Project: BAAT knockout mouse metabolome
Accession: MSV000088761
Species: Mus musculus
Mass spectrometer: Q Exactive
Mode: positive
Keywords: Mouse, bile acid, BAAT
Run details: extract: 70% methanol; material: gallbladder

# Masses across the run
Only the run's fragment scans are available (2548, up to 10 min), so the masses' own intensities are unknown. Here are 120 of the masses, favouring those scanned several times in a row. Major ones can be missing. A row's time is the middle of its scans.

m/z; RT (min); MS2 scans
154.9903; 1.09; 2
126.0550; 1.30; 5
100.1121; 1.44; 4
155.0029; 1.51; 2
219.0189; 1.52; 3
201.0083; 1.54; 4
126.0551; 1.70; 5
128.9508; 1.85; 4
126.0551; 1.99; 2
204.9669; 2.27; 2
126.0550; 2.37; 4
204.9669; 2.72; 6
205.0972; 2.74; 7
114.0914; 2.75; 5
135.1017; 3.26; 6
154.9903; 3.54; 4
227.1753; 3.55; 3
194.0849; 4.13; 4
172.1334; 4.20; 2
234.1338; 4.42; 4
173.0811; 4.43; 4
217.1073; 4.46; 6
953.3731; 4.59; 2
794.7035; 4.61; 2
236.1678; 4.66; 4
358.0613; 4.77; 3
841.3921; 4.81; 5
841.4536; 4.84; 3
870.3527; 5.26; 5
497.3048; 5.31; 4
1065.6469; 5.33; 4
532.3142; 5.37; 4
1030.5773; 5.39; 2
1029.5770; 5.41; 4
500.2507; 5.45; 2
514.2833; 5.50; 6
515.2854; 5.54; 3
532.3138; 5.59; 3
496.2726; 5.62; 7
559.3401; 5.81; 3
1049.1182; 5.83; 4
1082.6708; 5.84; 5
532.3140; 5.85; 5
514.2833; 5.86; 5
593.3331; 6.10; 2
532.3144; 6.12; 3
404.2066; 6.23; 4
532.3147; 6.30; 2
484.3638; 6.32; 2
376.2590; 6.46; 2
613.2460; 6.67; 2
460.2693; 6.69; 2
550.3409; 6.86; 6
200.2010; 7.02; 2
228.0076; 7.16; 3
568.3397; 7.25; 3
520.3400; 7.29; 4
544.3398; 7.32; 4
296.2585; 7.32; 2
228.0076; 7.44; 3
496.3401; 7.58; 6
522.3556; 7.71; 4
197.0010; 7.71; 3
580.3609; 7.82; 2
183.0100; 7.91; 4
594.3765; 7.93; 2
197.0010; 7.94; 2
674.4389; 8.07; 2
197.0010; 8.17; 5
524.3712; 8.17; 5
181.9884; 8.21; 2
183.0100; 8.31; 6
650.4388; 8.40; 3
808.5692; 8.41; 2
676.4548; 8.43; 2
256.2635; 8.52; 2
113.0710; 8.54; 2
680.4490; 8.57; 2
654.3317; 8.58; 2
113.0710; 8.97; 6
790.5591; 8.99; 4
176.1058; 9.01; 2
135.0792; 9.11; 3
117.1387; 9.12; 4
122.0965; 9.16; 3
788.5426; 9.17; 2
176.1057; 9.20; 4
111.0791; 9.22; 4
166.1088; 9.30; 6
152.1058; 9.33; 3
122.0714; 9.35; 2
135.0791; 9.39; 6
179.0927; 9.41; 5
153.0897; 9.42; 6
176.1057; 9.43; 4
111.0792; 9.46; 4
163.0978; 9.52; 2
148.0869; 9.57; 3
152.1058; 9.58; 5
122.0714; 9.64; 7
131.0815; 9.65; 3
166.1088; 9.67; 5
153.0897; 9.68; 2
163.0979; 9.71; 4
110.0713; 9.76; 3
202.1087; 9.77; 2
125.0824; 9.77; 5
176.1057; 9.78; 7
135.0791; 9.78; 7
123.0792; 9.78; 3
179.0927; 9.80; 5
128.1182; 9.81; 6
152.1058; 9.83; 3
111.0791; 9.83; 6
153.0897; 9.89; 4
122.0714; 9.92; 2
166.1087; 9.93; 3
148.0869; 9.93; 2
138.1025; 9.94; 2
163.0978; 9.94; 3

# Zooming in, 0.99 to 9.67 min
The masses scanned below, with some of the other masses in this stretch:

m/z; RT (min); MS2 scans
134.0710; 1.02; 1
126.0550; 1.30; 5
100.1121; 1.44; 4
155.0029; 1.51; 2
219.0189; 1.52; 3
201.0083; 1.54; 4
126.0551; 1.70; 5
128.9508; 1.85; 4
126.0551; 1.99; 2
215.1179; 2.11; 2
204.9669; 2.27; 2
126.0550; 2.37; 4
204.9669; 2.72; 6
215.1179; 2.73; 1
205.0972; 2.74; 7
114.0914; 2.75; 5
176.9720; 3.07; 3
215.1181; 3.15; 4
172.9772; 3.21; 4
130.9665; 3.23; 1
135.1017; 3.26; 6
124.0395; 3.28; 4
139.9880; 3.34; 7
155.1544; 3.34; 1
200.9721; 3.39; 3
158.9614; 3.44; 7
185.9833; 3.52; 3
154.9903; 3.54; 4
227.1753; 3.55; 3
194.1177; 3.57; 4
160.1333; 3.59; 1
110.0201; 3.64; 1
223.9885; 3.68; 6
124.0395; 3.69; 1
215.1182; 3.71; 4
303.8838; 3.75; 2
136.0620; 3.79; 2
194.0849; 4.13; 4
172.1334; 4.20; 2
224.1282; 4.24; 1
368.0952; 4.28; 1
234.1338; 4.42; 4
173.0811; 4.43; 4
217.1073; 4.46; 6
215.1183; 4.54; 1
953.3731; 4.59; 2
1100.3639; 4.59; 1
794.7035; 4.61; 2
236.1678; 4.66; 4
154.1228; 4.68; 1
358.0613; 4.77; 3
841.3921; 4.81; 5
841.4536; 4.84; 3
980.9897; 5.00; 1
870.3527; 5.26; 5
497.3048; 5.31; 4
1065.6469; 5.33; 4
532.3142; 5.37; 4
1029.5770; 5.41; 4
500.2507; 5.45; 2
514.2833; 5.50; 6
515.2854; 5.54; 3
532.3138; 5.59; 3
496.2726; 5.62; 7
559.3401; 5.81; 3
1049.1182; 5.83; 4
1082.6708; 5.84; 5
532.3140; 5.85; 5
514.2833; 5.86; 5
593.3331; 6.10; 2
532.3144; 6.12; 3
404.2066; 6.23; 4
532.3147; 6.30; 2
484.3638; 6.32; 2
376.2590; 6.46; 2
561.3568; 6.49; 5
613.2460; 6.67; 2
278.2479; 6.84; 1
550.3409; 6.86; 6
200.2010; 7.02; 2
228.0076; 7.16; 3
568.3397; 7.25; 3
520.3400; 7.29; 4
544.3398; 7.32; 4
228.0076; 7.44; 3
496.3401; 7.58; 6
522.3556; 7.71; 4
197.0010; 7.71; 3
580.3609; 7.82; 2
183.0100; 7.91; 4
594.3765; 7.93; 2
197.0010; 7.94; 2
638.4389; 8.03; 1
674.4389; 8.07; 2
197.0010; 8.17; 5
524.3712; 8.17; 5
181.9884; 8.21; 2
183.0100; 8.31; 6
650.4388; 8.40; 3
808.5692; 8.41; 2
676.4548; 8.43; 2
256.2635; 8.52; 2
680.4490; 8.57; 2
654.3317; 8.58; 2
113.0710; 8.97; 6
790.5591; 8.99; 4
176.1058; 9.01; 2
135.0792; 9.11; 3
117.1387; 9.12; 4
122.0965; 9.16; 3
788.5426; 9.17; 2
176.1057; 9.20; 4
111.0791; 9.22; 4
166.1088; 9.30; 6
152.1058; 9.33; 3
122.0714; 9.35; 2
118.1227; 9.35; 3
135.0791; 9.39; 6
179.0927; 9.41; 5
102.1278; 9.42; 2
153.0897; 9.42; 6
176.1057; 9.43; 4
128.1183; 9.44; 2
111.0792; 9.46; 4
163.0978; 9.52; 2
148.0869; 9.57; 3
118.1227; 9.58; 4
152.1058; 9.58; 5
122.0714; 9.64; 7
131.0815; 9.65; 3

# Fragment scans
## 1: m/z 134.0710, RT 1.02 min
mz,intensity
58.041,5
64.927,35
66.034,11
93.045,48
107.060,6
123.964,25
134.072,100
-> Ion formula C7H8N3+; adduct and structure open. Confidence 0.95.
Fragment ions: m/z 134.072 precursor | m/z 107.060 C6H7N2+ | m/z 93.045 C5H5N2+ | m/z 66.034 C4H4N+

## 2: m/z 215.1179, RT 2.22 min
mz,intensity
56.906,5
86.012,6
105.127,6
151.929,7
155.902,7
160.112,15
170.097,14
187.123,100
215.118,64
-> Ion formula C13H15N2O+; adduct and structure open. Confidence 0.99.
Fragment ions: m/z 215.118 precursor | m/z 187.123 C12H15N2+ | m/z 170.097 C12H12N+ | m/z 160.112 C11H14N+

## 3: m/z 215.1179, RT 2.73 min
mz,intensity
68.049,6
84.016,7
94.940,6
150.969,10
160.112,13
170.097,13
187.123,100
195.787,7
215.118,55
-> Ion formula C13H15N2O+; adduct and structure open. Confidence 0.99.
Fragment ions: m/z 215.118 precursor | m/z 187.123 C12H15N2+ | m/z 170.097 C12H12N+ | m/z 160.112 C11H14N+ | m/z 68.049 C4H6N+

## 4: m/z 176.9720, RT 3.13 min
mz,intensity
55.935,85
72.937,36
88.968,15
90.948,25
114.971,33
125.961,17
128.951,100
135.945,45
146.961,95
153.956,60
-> Reads as inorganic or metal-containing ion. Confidence 0.80.

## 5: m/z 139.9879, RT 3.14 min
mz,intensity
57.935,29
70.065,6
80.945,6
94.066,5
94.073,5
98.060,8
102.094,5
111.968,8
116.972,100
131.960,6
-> Reads as inorganic or metal-containing ion. A better scan would help confirm this. Confidence 0.78.

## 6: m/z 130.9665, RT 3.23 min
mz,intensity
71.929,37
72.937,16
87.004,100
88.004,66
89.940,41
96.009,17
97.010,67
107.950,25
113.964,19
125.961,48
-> Reads as iron adduct ion (FeC2H5NO2+). Confidence 0.97.

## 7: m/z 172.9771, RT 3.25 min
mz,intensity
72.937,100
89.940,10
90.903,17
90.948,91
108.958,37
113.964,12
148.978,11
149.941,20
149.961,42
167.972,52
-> Reads as inorganic or metal-containing ion. Confidence 0.80.

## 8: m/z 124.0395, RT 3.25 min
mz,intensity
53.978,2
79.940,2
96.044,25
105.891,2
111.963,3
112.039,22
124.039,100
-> Likely formula C6H5NO2 ([M+H]+, ion C6H6NO2+). Confidence 0.75.
Fragment ions: m/z 124.039 precursor | m/z 96.044 C5H6NO+

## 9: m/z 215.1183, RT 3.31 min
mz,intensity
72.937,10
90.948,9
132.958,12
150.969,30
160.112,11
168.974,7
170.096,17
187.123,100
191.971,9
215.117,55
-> Tentative composition C13H15N2O+. This spectrum alone may not be enough to confirm it. Confidence 0.84.
Fragment ions: m/z 215.117 precursor | m/z 187.123 C12H15N2+ | m/z 170.096 C12H12N+ | m/z 160.112 C11H14N+

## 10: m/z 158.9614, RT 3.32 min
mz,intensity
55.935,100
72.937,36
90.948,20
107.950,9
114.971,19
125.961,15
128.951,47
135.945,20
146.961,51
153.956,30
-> Reads as salt cluster ion. Confidence 0.80.

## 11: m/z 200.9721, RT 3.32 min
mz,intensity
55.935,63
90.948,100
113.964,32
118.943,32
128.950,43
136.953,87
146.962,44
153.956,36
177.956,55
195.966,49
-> Reads as inorganic or metal-containing ion. Confidence 0.80.

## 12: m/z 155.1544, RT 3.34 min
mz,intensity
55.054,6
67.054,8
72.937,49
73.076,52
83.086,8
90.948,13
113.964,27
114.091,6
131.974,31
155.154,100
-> Ion formula C9H19N2+; adduct and structure open. A better scan would help confirm this.

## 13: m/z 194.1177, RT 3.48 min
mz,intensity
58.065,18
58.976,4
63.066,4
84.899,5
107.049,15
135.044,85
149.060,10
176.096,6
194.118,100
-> [M]+ of C11H16NO2; best candidate, uncertain: (4-carboxyphenyl)methyl-trimethylazanium, C[N+](C)(C)Cc1ccc(C(=O)O)cc1. Confidence 0.56.
Fragment ions: m/z 194.118 precursor | m/z 149.060 C9H9O2+ | m/z 135.044 C8H7O2+ | m/z 107.049 C7H7O+ | m/z 58.065 C3H8N+
Structure candidates for C11H16NO2 [M]+, most likely first: 0.56 (4-carboxyphenyl)methyl-trimethylazanium, C[N+](C)(C)Cc1ccc(C(=O)O)cc1 | 0.06 (3-carboxyphenyl)methyl-trimethylazanium, C[N+](C)(C)Cc1cccc(C(=O)O)c1 | 0.38 other

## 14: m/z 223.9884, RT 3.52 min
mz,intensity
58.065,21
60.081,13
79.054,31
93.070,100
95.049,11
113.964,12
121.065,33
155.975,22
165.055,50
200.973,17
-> Formula: undetermined. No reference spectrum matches.

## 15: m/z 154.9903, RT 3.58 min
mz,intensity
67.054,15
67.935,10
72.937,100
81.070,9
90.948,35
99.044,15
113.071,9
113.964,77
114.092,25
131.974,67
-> Reads as inorganic or metal-containing ion. Confidence 0.80.

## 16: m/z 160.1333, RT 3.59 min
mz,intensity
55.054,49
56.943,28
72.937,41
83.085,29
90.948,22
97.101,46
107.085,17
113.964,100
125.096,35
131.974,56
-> Ion formula C8H18NO2+; adduct and structure open. Another ion of the same compound would help confirm this. Much of the strong signal is not assigned to this ion.

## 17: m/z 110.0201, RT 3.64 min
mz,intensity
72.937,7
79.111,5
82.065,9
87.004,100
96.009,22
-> Reads as inorganic or metal-containing ion. Confidence 0.92.

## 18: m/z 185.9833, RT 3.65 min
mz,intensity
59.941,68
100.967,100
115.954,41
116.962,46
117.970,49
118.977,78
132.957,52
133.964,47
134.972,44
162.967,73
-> Reads as inorganic or metal-containing ion. Confidence 0.80.

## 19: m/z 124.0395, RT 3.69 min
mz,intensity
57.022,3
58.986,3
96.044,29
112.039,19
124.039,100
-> Tentative composition C6H6NO2+. Confidence 0.68.
Fragment ions: m/z 124.039 precursor | m/z 96.044 C5H6NO+

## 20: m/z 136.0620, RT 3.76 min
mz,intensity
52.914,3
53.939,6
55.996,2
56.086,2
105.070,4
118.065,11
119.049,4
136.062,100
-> Ion formula C5H6N5+; adduct and structure open.

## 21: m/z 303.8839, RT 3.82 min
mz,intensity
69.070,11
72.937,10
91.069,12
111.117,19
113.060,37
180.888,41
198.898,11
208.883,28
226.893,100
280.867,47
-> Reads as inorganic or metal-containing ion. Confidence 0.80.

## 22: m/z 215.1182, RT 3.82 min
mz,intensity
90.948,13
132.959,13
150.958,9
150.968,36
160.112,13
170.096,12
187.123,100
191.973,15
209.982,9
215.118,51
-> Tentative composition C13H15N2O+. This spectrum alone may not be enough to confirm it. Confidence 0.79.
Fragment ions: m/z 215.118 precursor | m/z 187.123 C12H15N2+ | m/z 170.096 C12H12N+ | m/z 160.112 C11H14N+

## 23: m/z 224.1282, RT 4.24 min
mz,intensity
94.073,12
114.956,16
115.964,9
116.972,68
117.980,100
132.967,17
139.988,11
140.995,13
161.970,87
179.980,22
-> Reads as inorganic or metal-containing ion. Confidence 0.80.

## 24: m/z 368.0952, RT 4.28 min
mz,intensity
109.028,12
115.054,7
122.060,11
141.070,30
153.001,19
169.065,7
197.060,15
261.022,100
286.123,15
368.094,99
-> Ion formula C20H18NO4S+; adduct and structure open. Confidence 0.95.
Fragment ions: m/z 368.094 precursor | m/z 286.123 C20H16NO+ | m/z 261.022 C13H9O4S+ | m/z 197.060 C13H9O2+ | m/z 169.065 C12H9O+ | m/z 153.001 C7H5O2S+ | m/z 141.070 C11H9+ | m/z 122.060 C7H8NO+ | m/z 115.054 C9H7+ | m/z 109.028 C6H5O2+

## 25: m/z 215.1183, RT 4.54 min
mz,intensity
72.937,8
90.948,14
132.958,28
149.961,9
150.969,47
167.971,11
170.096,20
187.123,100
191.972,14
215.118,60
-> Tentative composition C13H15N2O+. This spectrum alone may not be enough to confirm it. Confidence 0.64.
Fragment ions: m/z 215.118 precursor | m/z 187.123 C12H15N2+ | m/z 170.096 C12H12N+

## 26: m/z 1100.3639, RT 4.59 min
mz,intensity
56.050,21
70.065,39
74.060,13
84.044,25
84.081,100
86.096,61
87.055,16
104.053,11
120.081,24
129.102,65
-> Low-mass fragments fit 129.102 C6H13N2O+, 120.081 C8H10N+, 87.055 C3H7N2O+, 86.096 C5H12N+, 84.081 C5H10N+, 84.044 C4H6NO+, 74.060 C3H8NO+, 70.065 C4H8N+, 56.050 C3H6N+. Often a marker: 120.081 (phenylalanine immonium), 86.096 (leucine or isoleucine immonium), 84.081 (lysine or pipecolate immonium); isomers are possible. Formula: undetermined. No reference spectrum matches.

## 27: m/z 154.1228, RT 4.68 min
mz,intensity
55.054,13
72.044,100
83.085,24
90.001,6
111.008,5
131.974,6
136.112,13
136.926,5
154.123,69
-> Ion formula C9H16NO+; adduct and structure open. Confidence 1.00.
Fragment ions: m/z 154.123 precursor | m/z 136.112 C9H14N+ | m/z 83.085 C6H11+ | m/z 72.044 C3H6NO+ | m/z 55.054 C4H7+

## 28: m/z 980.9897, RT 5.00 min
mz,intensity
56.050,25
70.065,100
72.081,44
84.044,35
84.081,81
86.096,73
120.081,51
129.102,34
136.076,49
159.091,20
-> Low-mass fragments fit 159.091 C10H11N2+, 136.076 C8H10NO+, 129.102 C6H13N2O+, 120.081 C8H10N+, 86.096 C5H12N+, 84.081 C5H10N+, 84.044 C4H6NO+, 72.081 C4H10N+, 70.065 C4H8N+, 56.050 C3H6N+. Often a marker: 159.091 (tryptophan immonium), 136.076 (tyrosine immonium), 120.081 (phenylalanine immonium); isomers are possible. Formula: undetermined. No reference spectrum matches.

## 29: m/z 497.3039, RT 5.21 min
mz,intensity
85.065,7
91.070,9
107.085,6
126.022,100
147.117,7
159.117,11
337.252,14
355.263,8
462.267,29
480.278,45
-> Ion formula C26H45N2O5S+; adduct and structure open. Confidence 0.98. Class: Steroids and steroid derivatives.
Fragment ions: m/z 480.278 C26H42NO5S+ | m/z 462.267 C26H40NO4S+ | m/z 355.263 C24H35O2+ | m/z 159.117 C12H15+ | m/z 147.117 C11H15+ | m/z 126.022 C2H8NO3S+ | m/z 107.085 C8H11+ | m/z 85.065 C5H9O+
Structure candidates for C26H41NO5S [M+NH4]+, most likely first: 0.10 CC(CCC(=O)NCCS(=O)(=O)O)C1CCC2C3C=CC4CC(=O)CCC4(C)C3CCC12C (in silico) | 0.04 CC(CCC(=O)NCCS(=O)(=O)O)C1CCC2C3C(=O)CC4CC=CCC4(C)C3CCC12C (in silico) | 0.86 other

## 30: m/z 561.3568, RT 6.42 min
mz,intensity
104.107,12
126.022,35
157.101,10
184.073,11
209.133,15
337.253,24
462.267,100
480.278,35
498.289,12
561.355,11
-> Likely formula C28H49NO7S ([M+NH4]+, ion C28H53N2O7S+). Confidence 0.83. Class: Steroids and steroid derivatives.
Fragment ions: m/z 561.355 precursor | m/z 498.289 C26H44NO6S+ | m/z 480.278 C26H42NO5S+ | m/z 462.267 C26H40NO4S+ | m/z 337.253 C16H37N2O3S+ | m/z 209.133 C16H17+ | m/z 157.101 C12H13+ | m/z 126.022 C2H8NO3S+ | m/z 104.107 C5H14NO+
Structure candidates for C28H49NO7S [M+NH4]+, most likely first: 0.07 CCOC1CCC2(C)C(C1)CC(O)C1C2CC(O)C2(C)C(C(C)CCC(=O)NCCS(=O)(=O)O)CCC12 (in silico) | 0.06 CCOC1CC2CC(O)CCC2(C)C2CC(O)C3(C)C(C(C)CCC(=O)NCCS(=O)(=O)O)CCC3C12 (in silico) | 0.87 other

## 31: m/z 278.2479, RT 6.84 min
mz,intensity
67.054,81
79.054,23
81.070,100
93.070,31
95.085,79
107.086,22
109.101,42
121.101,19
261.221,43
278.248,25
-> Ion formula C18H32NO+; adduct and structure open. Confidence 0.98.
Fragment ions: m/z 278.248 precursor | m/z 261.221 C18H29O+ | m/z 121.101 C9H13+ | m/z 109.101 C8H13+ | m/z 107.086 C8H11+ | m/z 95.085 C7H11+ | m/z 93.070 C7H9+ | m/z 81.070 C6H9+ | m/z 79.054 C6H7+ | m/z 67.054 C5H7+

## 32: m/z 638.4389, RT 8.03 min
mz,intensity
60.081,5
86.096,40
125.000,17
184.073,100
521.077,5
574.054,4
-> Ion formula C32H65NO9P+; adduct and structure open. Confidence 0.98. Class: Glycerophospholipids.
Fragment ions: m/z 184.073 C5H15NO4P+ | m/z 125.000 C2H6O4P+ | m/z 86.096 C5H12N+ | m/z 60.081 C3H10N+

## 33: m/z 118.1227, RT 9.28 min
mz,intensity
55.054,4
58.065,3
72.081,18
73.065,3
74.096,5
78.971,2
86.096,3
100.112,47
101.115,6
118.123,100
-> Likely formula C6H15NO ([M+H]+, ion C6H16NO+). Confidence 0.98.
Fragment ions: m/z 118.123 precursor | m/z 100.112 C6H14N+ | m/z 86.096 C5H12N+ | m/z 74.096 C4H12N+ | m/z 73.065 C4H9O+ | m/z 72.081 C4H10N+ | m/z 58.065 C3H8N+ | m/z 55.054 C4H7+
Structure candidates for C6H15NO [M+H]+, most likely first: 0.38 N,N-Diethylethanolamine, CCN(CC)CCO | 0.07 3-(ethylamino)butan-2-ol, CCNC(C)C(C)O | 0.55 other

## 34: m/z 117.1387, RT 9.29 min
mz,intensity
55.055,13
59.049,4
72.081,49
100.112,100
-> Likely formula C6H16N2 ([M+H]+, ion C6H17N2+). Confidence 0.99. Class: Organonitrogen compounds.
Fragment ions: m/z 100.112 C6H14N+ | m/z 72.081 C4H10N+ | m/z 55.055 C4H7+

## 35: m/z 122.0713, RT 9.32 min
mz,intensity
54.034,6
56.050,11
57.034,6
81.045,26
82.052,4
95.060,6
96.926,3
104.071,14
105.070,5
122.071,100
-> Ion formula C6H8N3+; adduct and structure open. Confidence 1.00.
Fragment ions: m/z 122.071 precursor | m/z 95.060 C5H7N2+ | m/z 81.045 C4H5N2+ | m/z 56.050 C3H6N+ | m/z 54.034 C3H4N+

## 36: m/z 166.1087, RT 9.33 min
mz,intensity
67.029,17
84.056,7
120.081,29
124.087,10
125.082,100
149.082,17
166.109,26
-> Ion formula C7H12N5+; adduct and structure open. Confidence 1.00.
Fragment ions: m/z 166.109 precursor | m/z 149.082 C7H9N4+ | m/z 125.082 C5H9N4+ | m/z 124.087 C6H10N3+ | m/z 84.056 C3H6N3+ | m/z 67.029 C3H3N2+

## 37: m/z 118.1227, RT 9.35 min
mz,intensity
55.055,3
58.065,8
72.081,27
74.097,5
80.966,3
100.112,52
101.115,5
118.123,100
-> Likely formula C6H15NO ([M+H]+, ion C6H16NO+). Confidence 0.98.
Fragment ions: m/z 118.123 precursor | m/z 100.112 C6H14N+ | m/z 74.097 C4H12N+ | m/z 72.081 C4H10N+ | m/z 58.065 C3H8N+ | m/z 55.055 C4H7+
Structure candidates for C6H15NO [M+H]+, most likely first: 0.38 N,N-Diethylethanolamine, CCN(CC)CCO | 0.07 3-(ethylamino)butan-2-ol, CCNC(C)C(C)O | 0.55 other

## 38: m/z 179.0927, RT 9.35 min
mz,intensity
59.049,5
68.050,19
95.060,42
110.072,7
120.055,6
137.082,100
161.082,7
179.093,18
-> Ion formula C8H11N4O+; adduct and structure open. Confidence 1.00.
Fragment ions: m/z 179.093 precursor | m/z 161.082 C8H9N4+ | m/z 137.082 C6H9N4+ | m/z 120.055 C6H6N3+ | m/z 110.072 C5H8N3+ | m/z 95.060 C5H7N2+ | m/z 68.050 C4H6N+ | m/z 59.049 C3H7O+

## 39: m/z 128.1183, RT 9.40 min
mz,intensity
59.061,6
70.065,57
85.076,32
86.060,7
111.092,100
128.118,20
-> Likely formula C6H13N3 ([M+H]+, ion C6H14N3+). Confidence 0.91.
Fragment ions: m/z 128.118 precursor | m/z 111.092 C6H11N2+ | m/z 85.076 C4H9N2+ | m/z 70.065 C4H8N+ | m/z 59.061 C2H7N2+
Structure candidates for C6H13N3 [M+H]+, most likely first: 0.23 2-(2-methyl-4,5-dihydroimidazol-1-yl)ethanamine, CC1=NCCN1CCN | 0.06 (2-methyl-1,4,5,6-tetrahydropyrimidin-6-yl)methanamine, CC1=NCCC(CN)N1 | 0.04 2,6-dimethyl-1,4,5,6-tetrahydropyrimidin-4-amine, CC1=NC(N)CC(C)N1 | 0.67 other

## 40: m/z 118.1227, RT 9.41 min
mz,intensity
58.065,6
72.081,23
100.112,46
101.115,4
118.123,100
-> Likely formula C6H15NO ([M+H]+, ion C6H16NO+). Confidence 0.98.
Fragment ions: m/z 118.123 precursor | m/z 100.112 C6H14N+ | m/z 72.081 C4H10N+ | m/z 58.065 C3H8N+
Structure candidates for C6H15NO [M+H]+, most likely first: 0.11 N,N-Diethylethanolamine, CCN(CC)CCO | 0.89 other

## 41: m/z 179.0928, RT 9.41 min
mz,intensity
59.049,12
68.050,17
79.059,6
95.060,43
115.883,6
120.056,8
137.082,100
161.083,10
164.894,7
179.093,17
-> Ion formula C8H11N4O+; adduct and structure open. Confidence 1.00.
Fragment ions: m/z 179.093 precursor | m/z 137.082 C6H9N4+ | m/z 120.056 C6H6N3+ | m/z 95.060 C5H7N2+ | m/z 68.050 C4H6N+ | m/z 59.049 C3H7O+

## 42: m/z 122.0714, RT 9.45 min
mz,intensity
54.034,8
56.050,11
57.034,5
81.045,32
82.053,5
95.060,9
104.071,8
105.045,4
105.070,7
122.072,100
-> Ion formula C6H8N3+; adduct and structure open. Confidence 1.00.
Fragment ions: m/z 122.072 precursor | m/z 105.045 C6H5N2+ | m/z 95.060 C5H7N2+ | m/z 81.045 C4H5N2+ | m/z 56.050 C3H6N+ | m/z 54.034 C3H4N+

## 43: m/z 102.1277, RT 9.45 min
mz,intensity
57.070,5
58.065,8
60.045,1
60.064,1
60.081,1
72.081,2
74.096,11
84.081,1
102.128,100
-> Ion formula C6H16N+; adduct and structure open. Confidence 1.00. Class: Organonitrogen compounds.
Fragment ions: m/z 102.128 precursor | m/z 74.096 C4H12N+ | m/z 72.081 C4H10N+ | m/z 60.081 C3H10N+ | m/z 58.065 C3H8N+ | m/z 57.070 C4H9+

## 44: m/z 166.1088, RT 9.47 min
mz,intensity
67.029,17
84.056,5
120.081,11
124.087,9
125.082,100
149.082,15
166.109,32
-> Ion formula C7H12N5+; adduct and structure open. Confidence 1.00.
Fragment ions: m/z 166.109 precursor | m/z 149.082 C7H9N4+ | m/z 125.082 C5H9N4+ | m/z 124.087 C6H10N3+ | m/z 84.056 C3H6N3+ | m/z 67.029 C3H3N2+

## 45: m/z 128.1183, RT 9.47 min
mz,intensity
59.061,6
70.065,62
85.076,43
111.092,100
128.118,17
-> Likely formula C6H13N3 ([M+H]+, ion C6H14N3+). Confidence 0.91.
Fragment ions: m/z 128.118 precursor | m/z 111.092 C6H11N2+ | m/z 85.076 C4H9N2+ | m/z 70.065 C4H8N+ | m/z 59.061 C2H7N2+
Structure candidates for C6H13N3 [M+H]+, most likely first: 0.23 2-(2-methyl-4,5-dihydroimidazol-1-yl)ethanamine, CC1=NCCN1CCN | 0.06 (2-methyl-1,4,5,6-tetrahydropyrimidin-6-yl)methanamine, CC1=NCCC(CN)N1 | 0.04 2,6-dimethyl-1,4,5,6-tetrahydropyrimidin-4-amine, CC1=NC(N)CC(C)N1 | 0.67 other

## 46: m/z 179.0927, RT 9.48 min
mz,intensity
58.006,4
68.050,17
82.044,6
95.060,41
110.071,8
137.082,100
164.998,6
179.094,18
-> Likely formula C8H10N4O ([M+H]+, ion C8H11N4O+). Confidence 0.90.
Fragment ions: m/z 179.094 precursor | m/z 137.082 C6H9N4+ | m/z 110.071 C5H8N3+ | m/z 95.060 C5H7N2+ | m/z 68.050 C4H6N+

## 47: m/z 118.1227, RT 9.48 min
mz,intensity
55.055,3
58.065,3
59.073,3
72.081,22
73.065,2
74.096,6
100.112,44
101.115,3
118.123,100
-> Likely formula C6H15NO ([M+H]+, ion C6H16NO+). Confidence 0.99.
Fragment ions: m/z 118.123 precursor | m/z 100.112 C6H14N+ | m/z 74.096 C4H12N+ | m/z 73.065 C4H9O+ | m/z 72.081 C4H10N+ | m/z 58.065 C3H8N+ | m/z 55.055 C4H7+
Structure candidates for C6H15NO [M+H]+, most likely first: 0.38 N,N-Diethylethanolamine, CCN(CC)CCO | 0.07 3-(ethylamino)butan-2-ol, CCNC(C)C(C)O | 0.55 other

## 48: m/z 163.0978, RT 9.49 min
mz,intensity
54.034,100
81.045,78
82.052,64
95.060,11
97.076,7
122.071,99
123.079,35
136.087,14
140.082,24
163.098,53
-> Ion formula C8H11N4+; adduct and structure open. Confidence 1.00.
Fragment ions: m/z 163.098 precursor | m/z 136.087 C7H10N3+ | m/z 123.079 C6H9N3+• | m/z 122.071 C6H8N3+ | m/z 97.076 C5H9N2+ | m/z 95.060 C5H7N2+ | m/z 81.045 C4H5N2+ | m/z 54.034 C3H4N+

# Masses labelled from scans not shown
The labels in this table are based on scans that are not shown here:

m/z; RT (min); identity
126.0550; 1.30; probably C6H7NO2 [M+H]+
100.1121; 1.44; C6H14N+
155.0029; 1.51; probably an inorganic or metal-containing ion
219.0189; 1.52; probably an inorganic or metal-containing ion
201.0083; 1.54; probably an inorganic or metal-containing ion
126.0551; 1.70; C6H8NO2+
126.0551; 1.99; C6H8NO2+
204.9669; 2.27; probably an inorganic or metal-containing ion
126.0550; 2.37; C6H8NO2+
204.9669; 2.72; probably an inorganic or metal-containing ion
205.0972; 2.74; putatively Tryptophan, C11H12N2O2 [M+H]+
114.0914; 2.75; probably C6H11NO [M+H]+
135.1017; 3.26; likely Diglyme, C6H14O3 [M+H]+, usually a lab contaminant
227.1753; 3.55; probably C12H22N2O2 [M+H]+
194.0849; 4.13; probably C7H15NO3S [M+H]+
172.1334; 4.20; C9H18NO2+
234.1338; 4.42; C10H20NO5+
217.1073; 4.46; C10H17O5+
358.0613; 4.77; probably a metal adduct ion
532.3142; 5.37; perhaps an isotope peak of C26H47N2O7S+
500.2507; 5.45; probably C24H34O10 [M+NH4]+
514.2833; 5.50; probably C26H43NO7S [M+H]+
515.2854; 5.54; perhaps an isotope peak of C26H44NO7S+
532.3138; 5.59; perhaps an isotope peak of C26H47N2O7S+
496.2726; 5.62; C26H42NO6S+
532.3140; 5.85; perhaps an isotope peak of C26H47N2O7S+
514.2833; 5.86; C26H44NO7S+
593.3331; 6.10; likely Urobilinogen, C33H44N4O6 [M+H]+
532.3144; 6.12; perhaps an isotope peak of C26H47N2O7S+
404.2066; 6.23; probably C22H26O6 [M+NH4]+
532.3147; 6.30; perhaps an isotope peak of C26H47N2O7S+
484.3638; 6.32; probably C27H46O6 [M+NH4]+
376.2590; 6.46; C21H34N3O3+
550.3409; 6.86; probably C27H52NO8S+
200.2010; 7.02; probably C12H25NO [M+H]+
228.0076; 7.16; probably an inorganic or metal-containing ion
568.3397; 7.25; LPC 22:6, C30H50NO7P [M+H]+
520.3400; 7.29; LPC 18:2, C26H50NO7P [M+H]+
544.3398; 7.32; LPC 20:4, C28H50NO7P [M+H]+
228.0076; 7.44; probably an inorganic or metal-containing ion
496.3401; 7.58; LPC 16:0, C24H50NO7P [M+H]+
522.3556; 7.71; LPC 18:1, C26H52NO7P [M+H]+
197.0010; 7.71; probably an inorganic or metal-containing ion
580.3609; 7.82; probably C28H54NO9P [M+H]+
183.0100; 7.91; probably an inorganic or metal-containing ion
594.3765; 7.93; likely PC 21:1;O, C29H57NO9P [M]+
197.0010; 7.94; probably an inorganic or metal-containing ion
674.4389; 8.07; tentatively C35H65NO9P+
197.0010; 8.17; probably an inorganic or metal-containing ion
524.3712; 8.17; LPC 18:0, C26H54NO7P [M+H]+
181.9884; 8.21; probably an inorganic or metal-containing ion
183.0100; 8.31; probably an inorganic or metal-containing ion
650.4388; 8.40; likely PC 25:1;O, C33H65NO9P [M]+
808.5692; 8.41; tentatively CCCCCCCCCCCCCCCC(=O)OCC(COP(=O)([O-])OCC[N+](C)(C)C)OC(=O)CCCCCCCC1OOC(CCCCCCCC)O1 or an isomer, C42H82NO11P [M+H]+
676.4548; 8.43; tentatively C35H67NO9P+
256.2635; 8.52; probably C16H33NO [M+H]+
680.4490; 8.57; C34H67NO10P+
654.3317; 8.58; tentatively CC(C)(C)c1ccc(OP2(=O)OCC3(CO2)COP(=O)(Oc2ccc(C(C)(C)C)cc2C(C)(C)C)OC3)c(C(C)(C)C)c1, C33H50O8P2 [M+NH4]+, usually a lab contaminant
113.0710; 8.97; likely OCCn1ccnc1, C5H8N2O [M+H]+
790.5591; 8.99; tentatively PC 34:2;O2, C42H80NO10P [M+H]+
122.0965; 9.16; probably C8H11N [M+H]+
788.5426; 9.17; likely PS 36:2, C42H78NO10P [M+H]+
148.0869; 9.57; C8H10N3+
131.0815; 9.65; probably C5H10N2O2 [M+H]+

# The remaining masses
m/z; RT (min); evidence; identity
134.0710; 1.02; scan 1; C7H8N3+
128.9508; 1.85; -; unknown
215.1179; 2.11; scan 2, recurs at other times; C13H15N2O+ (perhaps background, or a peak's tail)
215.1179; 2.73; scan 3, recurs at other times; C13H15N2O+ (perhaps background, or a peak's tail)
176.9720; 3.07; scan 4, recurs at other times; probably an inorganic or metal-containing ion (perhaps background, or a peak's tail)
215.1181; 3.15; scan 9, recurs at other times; tentatively C13H15N2O+ (perhaps background, or a peak's tail)
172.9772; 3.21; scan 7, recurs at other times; probably an inorganic or metal-containing ion (perhaps background, or a peak's tail)
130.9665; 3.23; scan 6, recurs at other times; probably an iron adduct ion (perhaps background, or a peak's tail)
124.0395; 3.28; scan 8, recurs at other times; probably C6H5NO2 [M+H]+ (perhaps background, or a peak's tail)
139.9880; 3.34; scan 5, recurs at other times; probably an inorganic or metal-containing ion (perhaps background, or a peak's tail)
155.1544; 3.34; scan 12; probably C9H19N2+
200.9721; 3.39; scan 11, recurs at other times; probably an inorganic or metal-containing ion (perhaps background, or a peak's tail)
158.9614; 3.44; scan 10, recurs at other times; probably a salt cluster ion (perhaps background, or a peak's tail)
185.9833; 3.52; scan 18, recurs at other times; probably an inorganic or metal-containing ion (perhaps background, or a peak's tail)
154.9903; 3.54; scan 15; probably an inorganic or metal-containing ion
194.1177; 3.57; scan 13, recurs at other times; tentatively (4-carboxyphenyl)methyl-trimethylazanium, C11H16NO2 [M]+, usually a lab contaminant (perhaps background, or a peak's tail)
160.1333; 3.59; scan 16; probably C8H18NO2+ (the spectrum may be mixed)
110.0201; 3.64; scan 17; probably an inorganic or metal-containing ion
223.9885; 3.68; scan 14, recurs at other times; unknown (perhaps background, or a peak's tail)
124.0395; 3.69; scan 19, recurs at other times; tentatively C6H6NO2+ (perhaps background, or a peak's tail)
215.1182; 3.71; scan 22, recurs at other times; tentatively C13H15N2O+ (perhaps background, or a peak's tail)
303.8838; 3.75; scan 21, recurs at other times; probably an inorganic or metal-containing ion (perhaps background, or a peak's tail)
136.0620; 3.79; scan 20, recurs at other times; probably C5H6N5+ (perhaps background, or a peak's tail)
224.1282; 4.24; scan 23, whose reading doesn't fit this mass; unknown
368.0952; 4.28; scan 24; C20H18NO4S+
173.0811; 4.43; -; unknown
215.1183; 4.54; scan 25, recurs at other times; tentatively C13H15N2O+ (perhaps background, or a peak's tail)
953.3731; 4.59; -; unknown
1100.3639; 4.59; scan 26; unknown
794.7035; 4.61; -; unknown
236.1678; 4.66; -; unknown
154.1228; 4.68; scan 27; C9H16NO+
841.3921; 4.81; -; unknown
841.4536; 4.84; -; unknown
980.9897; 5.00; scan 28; unknown
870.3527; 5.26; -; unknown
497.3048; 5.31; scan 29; C26H45N2O5S+
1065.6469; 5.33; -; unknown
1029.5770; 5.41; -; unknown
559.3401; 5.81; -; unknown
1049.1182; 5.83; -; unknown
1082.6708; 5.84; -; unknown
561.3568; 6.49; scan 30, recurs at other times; probably C28H49NO7S [M+NH4]+ (perhaps background, or a peak's tail)
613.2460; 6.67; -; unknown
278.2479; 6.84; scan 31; C18H32NO+
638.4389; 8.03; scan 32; C32H65NO9P+
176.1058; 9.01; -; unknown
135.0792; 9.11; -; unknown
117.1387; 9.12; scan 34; probably C6H16N2 [M+H]+
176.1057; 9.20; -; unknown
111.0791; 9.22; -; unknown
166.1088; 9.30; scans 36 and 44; C7H12N5+
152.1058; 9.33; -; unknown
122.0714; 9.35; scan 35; C6H8N3+
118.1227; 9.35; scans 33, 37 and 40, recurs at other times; probably C6H15NO [M+H]+ (perhaps background, or a peak's tail)
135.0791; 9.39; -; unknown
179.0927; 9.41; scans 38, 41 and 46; probably C8H10N4O [M+H]+
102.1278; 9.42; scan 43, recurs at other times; C6H16N+ (perhaps background, or a peak's tail)
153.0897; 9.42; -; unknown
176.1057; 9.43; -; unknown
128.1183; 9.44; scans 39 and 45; probably C6H13N3 [M+H]+
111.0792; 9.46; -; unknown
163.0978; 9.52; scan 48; C8H11N4+
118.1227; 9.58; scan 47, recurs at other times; probably C6H15NO [M+H]+ (perhaps background, or a peak's tail)
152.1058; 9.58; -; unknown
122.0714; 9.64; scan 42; C6H8N3+